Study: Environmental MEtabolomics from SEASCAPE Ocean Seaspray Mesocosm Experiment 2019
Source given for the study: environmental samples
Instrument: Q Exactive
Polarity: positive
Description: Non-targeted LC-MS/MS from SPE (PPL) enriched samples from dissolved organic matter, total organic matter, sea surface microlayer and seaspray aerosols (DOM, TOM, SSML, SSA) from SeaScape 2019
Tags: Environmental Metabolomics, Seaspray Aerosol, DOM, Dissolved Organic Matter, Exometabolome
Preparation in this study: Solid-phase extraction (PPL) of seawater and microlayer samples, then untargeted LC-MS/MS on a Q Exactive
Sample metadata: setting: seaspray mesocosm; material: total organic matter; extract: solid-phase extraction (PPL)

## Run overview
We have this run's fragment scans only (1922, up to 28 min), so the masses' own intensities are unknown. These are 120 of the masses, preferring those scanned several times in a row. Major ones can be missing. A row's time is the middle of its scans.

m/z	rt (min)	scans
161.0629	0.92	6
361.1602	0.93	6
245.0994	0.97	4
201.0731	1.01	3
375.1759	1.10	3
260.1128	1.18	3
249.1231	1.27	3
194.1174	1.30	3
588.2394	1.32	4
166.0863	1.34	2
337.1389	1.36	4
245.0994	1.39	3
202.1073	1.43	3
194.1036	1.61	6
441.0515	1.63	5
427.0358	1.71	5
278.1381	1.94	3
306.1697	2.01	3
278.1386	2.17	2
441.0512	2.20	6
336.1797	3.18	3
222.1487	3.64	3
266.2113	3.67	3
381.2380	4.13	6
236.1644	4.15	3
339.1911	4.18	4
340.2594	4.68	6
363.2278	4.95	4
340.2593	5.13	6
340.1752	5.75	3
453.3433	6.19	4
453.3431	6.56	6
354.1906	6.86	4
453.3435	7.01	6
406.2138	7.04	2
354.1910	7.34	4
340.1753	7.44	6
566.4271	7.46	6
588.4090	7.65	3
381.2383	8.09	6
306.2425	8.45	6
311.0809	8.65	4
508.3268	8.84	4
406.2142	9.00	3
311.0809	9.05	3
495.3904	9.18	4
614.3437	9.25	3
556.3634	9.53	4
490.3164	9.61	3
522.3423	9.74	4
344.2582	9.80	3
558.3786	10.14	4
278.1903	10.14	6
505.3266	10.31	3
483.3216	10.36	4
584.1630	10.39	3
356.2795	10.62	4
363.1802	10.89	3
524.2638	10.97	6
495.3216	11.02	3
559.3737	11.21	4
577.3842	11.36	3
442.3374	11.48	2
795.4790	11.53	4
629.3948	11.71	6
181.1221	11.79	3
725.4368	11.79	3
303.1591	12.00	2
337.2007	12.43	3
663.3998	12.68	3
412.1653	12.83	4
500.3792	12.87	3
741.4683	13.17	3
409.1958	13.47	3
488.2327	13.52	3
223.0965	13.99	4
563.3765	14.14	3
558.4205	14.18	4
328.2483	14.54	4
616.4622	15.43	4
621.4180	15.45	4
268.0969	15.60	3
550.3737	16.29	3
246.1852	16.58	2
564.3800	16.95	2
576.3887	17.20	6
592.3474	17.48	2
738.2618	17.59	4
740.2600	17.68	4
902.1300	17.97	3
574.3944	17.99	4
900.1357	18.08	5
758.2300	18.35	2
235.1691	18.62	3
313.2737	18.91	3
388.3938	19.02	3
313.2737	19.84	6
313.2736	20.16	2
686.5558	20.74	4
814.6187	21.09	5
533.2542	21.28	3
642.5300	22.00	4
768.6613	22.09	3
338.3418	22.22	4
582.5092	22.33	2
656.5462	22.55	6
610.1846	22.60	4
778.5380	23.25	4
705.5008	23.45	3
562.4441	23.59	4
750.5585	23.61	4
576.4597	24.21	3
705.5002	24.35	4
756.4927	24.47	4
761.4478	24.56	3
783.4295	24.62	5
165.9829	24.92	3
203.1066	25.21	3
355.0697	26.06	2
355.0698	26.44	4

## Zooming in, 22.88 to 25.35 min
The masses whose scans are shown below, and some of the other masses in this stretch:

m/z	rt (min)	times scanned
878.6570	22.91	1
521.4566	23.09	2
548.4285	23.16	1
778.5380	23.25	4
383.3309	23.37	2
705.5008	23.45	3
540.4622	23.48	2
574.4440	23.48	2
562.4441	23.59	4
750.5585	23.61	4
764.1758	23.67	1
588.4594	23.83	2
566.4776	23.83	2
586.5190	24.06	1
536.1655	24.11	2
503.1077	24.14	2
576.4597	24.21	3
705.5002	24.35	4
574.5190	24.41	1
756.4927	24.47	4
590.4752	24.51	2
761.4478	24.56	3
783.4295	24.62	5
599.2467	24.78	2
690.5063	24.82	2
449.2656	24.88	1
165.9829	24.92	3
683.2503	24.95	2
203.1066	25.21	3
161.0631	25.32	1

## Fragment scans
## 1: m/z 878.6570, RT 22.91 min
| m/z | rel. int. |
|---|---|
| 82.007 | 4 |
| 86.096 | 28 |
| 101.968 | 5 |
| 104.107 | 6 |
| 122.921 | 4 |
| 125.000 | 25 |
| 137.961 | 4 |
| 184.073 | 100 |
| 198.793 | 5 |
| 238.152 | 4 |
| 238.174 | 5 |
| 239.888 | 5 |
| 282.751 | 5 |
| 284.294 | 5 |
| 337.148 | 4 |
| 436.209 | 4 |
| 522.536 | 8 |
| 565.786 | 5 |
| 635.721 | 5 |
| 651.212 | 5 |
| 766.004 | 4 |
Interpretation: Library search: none. No formula scored well. Fragments with one fitting formula: 104.107 C5H14NO+, 86.096 C5H12N+.

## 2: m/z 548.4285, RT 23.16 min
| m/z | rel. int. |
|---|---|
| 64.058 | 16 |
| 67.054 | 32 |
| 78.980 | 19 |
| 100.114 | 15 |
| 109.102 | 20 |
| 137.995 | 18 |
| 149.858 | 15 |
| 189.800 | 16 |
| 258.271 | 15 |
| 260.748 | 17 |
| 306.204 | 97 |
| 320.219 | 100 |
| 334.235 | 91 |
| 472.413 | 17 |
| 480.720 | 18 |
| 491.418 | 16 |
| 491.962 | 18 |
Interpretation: C31H59NNaO5+; most likely C31H59NO5 as [M+Na]+. No structure assigned. (p = 0.93). Likely class: Carboxylic acids and derivatives. Another ion of the same compound would help confirm this.
Fragment ions: m/z 334.235 C18H33NNaO3+ | m/z 320.219 C17H31NNaO3+ | m/z 306.204 C16H29NNaO3+ | m/z 109.102 C8H13+ | m/z 67.054 C5H7+

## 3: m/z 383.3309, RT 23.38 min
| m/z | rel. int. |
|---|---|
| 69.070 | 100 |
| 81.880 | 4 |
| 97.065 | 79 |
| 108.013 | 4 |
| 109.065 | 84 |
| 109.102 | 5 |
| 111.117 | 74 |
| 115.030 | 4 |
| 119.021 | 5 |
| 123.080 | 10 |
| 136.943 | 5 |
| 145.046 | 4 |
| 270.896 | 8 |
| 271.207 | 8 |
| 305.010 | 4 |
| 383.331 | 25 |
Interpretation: Composition C27H43O+; not identified further. (p = 0.99). Likely class: Steroids and steroid derivatives.
Fragment ions: m/z 383.331 C27H43O+ precursor | m/z 123.080 C8H11O+ | m/z 111.117 C8H15+ | m/z 109.102 C8H13+ | m/z 109.065 C7H9O+ | m/z 97.065 C6H9O+ | m/z 69.070 C5H9+

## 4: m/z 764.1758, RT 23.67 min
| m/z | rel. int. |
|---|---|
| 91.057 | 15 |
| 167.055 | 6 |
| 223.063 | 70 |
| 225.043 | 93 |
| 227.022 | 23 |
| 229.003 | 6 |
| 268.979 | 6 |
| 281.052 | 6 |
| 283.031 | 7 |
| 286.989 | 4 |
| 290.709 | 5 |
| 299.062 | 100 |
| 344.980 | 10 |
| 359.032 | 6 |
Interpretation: Reads as siloxane background ion. (p = 0.95)

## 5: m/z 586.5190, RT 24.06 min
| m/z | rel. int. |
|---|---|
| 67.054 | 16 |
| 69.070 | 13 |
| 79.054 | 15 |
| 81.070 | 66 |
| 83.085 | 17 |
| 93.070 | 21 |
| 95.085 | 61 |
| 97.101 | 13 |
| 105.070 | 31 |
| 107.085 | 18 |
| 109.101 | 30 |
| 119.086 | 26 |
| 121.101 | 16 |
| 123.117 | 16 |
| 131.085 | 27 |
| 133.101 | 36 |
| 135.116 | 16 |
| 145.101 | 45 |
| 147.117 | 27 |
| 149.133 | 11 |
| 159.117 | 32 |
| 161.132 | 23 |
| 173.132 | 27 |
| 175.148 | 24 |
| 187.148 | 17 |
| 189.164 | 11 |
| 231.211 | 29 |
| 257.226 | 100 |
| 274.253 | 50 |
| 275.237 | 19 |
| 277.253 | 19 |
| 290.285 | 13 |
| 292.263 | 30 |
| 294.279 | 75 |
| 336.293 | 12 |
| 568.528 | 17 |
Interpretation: Composition C38H68NO3+; not identified further. (p = 0.95).
Fragment ions: m/z 294.279 C19H36NO+ | m/z 292.263 C19H34NO+ | m/z 277.253 C19H33O+ | m/z 275.237 C19H31O+ | m/z 274.253 C19H32N+ | m/z 257.226 C19H29+ | m/z 231.211 C17H27+ | m/z 189.164 C14H21+ | m/z 187.148 C14H19+ | m/z 175.148 C13H19+ | m/z 173.132 C13H17+ | m/z 161.132 C12H17+ | m/z 159.117 C12H15+ | m/z 149.133 C11H17+ | m/z 147.117 C11H15+ | m/z 145.101 C11H13+ | m/z 135.116 C10H15+ | m/z 133.101 C10H13+ | m/z 131.085 C10H11+ | m/z 123.117 C9H15+ | m/z 121.101 C9H13+ | m/z 119.086 C9H11+ | m/z 109.101 C8H13+ | m/z 107.085 C8H11+ | m/z 105.070 C8H9+ | m/z 97.101 C7H13+ | m/z 95.085 C7H11+ | m/z 93.070 C7H9+ | m/z 83.085 C6H11+ | m/z 81.070 C6H9+ | m/z 79.054 C6H7+ | m/z 69.070 C5H9+ | m/z 67.054 C5H7+

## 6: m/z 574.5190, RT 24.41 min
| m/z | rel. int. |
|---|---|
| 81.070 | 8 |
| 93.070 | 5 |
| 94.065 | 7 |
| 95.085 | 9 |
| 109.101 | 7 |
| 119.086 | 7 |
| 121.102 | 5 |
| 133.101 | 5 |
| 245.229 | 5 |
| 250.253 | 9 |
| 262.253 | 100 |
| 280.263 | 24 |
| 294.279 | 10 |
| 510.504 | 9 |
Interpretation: A weak lead: Cer 37:4;O2, C37H67NO3, [M+H]+. (p = 0.59).
Fragment ions: m/z 510.504 C36H64N+ | m/z 294.279 C19H36NO+ | m/z 280.263 C18H34NO+ | m/z 262.253 C18H32N+ | m/z 250.253 C17H32N+ | m/z 133.101 C10H13+ | m/z 121.102 C9H13+ | m/z 119.086 C9H11+ | m/z 109.101 C8H13+ | m/z 95.085 C7H11+ | m/z 94.065 C6H8N+ | m/z 93.070 C7H9+ | m/z 81.070 C6H9+

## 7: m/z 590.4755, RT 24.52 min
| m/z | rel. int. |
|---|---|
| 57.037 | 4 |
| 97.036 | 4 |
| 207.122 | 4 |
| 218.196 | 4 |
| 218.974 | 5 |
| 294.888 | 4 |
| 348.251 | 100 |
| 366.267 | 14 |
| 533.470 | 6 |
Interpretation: C34H65NNaO5+; most likely C34H65NO5 as [M+Na]+. No structure assigned. (p = 0.93). Likely class: Carboxylic acids and derivatives. A better scan would help confirm this.
Fragment ions: m/z 348.251 C19H35NNaO3+
Structure candidates for C34H65NO5 [M+Na]+, most likely first: CC(C)CCCCCCCCCCCC(=O)OC(CCCCCCCCCCCC(C)C)CC(=O)NCC(=O)O (44%) | NAGly 15:0/17:0, CCCCCCCCCCCCCCC(=O)OC(CCCCCCCC)CCCCCCCC(=O)NCC(=O)O (14%) | CCCCCCCCCCCCCCC(CC(=O)NCC(=O)O)OC(=O)CCCCCCCCCCCC(C)C (4%) | other (38%)

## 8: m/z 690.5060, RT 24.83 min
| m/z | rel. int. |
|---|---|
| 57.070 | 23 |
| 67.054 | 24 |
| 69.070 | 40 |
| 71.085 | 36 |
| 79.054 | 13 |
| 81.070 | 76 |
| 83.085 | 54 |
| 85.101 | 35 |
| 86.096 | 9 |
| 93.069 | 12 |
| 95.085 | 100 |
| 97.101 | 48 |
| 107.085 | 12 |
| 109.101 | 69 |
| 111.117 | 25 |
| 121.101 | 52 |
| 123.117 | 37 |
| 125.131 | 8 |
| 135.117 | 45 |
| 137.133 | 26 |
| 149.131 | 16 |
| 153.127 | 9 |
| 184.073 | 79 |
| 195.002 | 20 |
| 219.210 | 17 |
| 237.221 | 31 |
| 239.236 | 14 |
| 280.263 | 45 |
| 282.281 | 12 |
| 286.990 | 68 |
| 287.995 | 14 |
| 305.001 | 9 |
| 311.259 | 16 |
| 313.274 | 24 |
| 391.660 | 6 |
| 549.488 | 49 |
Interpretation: Composition C37H73NO8P+; not identified further. (p = 1.00). Likely class: Glycerophospholipids.
Fragment ions: m/z 549.488 C35H65O4+ | m/z 313.274 C19H37O3+ | m/z 311.259 C19H35O3+ | m/z 280.263 C18H34NO+ | m/z 239.236 C16H31O+ | m/z 237.221 C16H29O+ | m/z 219.210 C16H27+ | m/z 184.073 C5H15NO4P+ | m/z 153.127 C10H17O+ | m/z 137.133 C10H17+ | m/z 135.117 C10H15+ | m/z 125.131 C9H17+ | m/z 123.117 C9H15+ | m/z 121.101 C9H13+ | m/z 111.117 C8H15+ | m/z 109.101 C8H13+ | m/z 107.085 C8H11+ | m/z 97.101 C7H13+ | m/z 95.085 C7H11+ | m/z 93.069 C7H9+ | m/z 86.096 C5H12N+ | m/z 85.101 C6H13+ | m/z 83.085 C6H11+ | m/z 81.070 C6H9+ | m/z 79.054 C6H7+ | m/z 71.085 C5H11+ | m/z 69.070 C5H9+ | m/z 67.054 C5H7+ | m/z 57.070 C4H9+

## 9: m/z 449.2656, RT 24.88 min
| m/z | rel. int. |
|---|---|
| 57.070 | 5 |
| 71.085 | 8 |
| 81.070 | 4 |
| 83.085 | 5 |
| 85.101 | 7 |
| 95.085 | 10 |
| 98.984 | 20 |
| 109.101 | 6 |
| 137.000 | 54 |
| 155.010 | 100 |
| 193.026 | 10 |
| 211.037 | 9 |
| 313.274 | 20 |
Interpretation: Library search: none. Candidate ion formulas, none certain: C22H42O7P+, score 0.38. Fragments with one fitting formula: 109.101 C8H13+, 95.085 C7H11+, 85.101 C6H13+, 83.085 C6H11+, 71.085 C5H11+, 57.070 C4H9+.

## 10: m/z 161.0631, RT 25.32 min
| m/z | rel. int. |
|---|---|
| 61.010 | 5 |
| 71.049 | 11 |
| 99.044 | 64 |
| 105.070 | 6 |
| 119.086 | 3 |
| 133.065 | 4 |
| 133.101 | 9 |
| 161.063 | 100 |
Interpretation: Ion formula probably C7H13O2S+. The call may need more than this one scan. (p = 0.70).
Fragment ions: m/z 161.063 C7H13O2S+ precursor | m/z 99.044 C5H7O2+ | m/z 71.049 C4H7O+ | m/z 61.010 C2H5S+

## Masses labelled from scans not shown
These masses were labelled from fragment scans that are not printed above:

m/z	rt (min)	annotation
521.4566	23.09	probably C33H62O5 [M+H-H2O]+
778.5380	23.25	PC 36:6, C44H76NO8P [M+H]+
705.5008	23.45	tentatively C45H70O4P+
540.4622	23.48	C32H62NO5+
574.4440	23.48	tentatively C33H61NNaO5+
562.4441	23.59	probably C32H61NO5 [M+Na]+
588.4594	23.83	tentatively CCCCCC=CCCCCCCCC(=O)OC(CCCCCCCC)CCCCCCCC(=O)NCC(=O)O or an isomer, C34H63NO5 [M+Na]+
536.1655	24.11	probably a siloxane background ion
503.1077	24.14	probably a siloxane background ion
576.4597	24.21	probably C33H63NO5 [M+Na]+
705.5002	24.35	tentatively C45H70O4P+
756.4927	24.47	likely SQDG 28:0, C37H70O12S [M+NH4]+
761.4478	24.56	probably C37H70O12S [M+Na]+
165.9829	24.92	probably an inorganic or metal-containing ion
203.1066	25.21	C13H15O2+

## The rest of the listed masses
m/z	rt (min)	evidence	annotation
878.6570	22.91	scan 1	no label
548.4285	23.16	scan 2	probably C31H59NO5 [M+Na]+
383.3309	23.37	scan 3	C27H43O+
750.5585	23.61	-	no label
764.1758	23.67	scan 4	probably a siloxane background ion
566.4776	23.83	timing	probably [M+H]+ of the molecule that gives 588.4594 (C34H63NO5)
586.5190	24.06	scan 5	C38H68NO3+
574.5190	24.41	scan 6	tentatively Cer 37:4;O2, C37H67NO3 [M+H]+
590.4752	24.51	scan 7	probably C34H65NO5 [M+Na]+
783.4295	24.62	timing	probably [M+2Na-H]+ of the molecule that gives 761.4478 (C37H70O12S)
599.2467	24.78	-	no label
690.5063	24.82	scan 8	C37H73NO8P+
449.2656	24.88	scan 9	no label
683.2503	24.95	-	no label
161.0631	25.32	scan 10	tentatively C7H13O2S+

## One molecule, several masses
- At 23.83 min, 2 masses probably come from one molecule, tentatively CCCCCC=CCCCCCCCC(=O)OC(CCCCCCCC)CCCCCCCC(=O)NCC(=O)O or an isomer (C34H63NO5): 588.4594 [M+Na]+ and 566.4776 [M+H]+.
- At 24.56 min, 2 masses probably come from one molecule, C37H70O12S: 761.4478 [M+Na]+ and 783.4295 [M+2Na-H]+.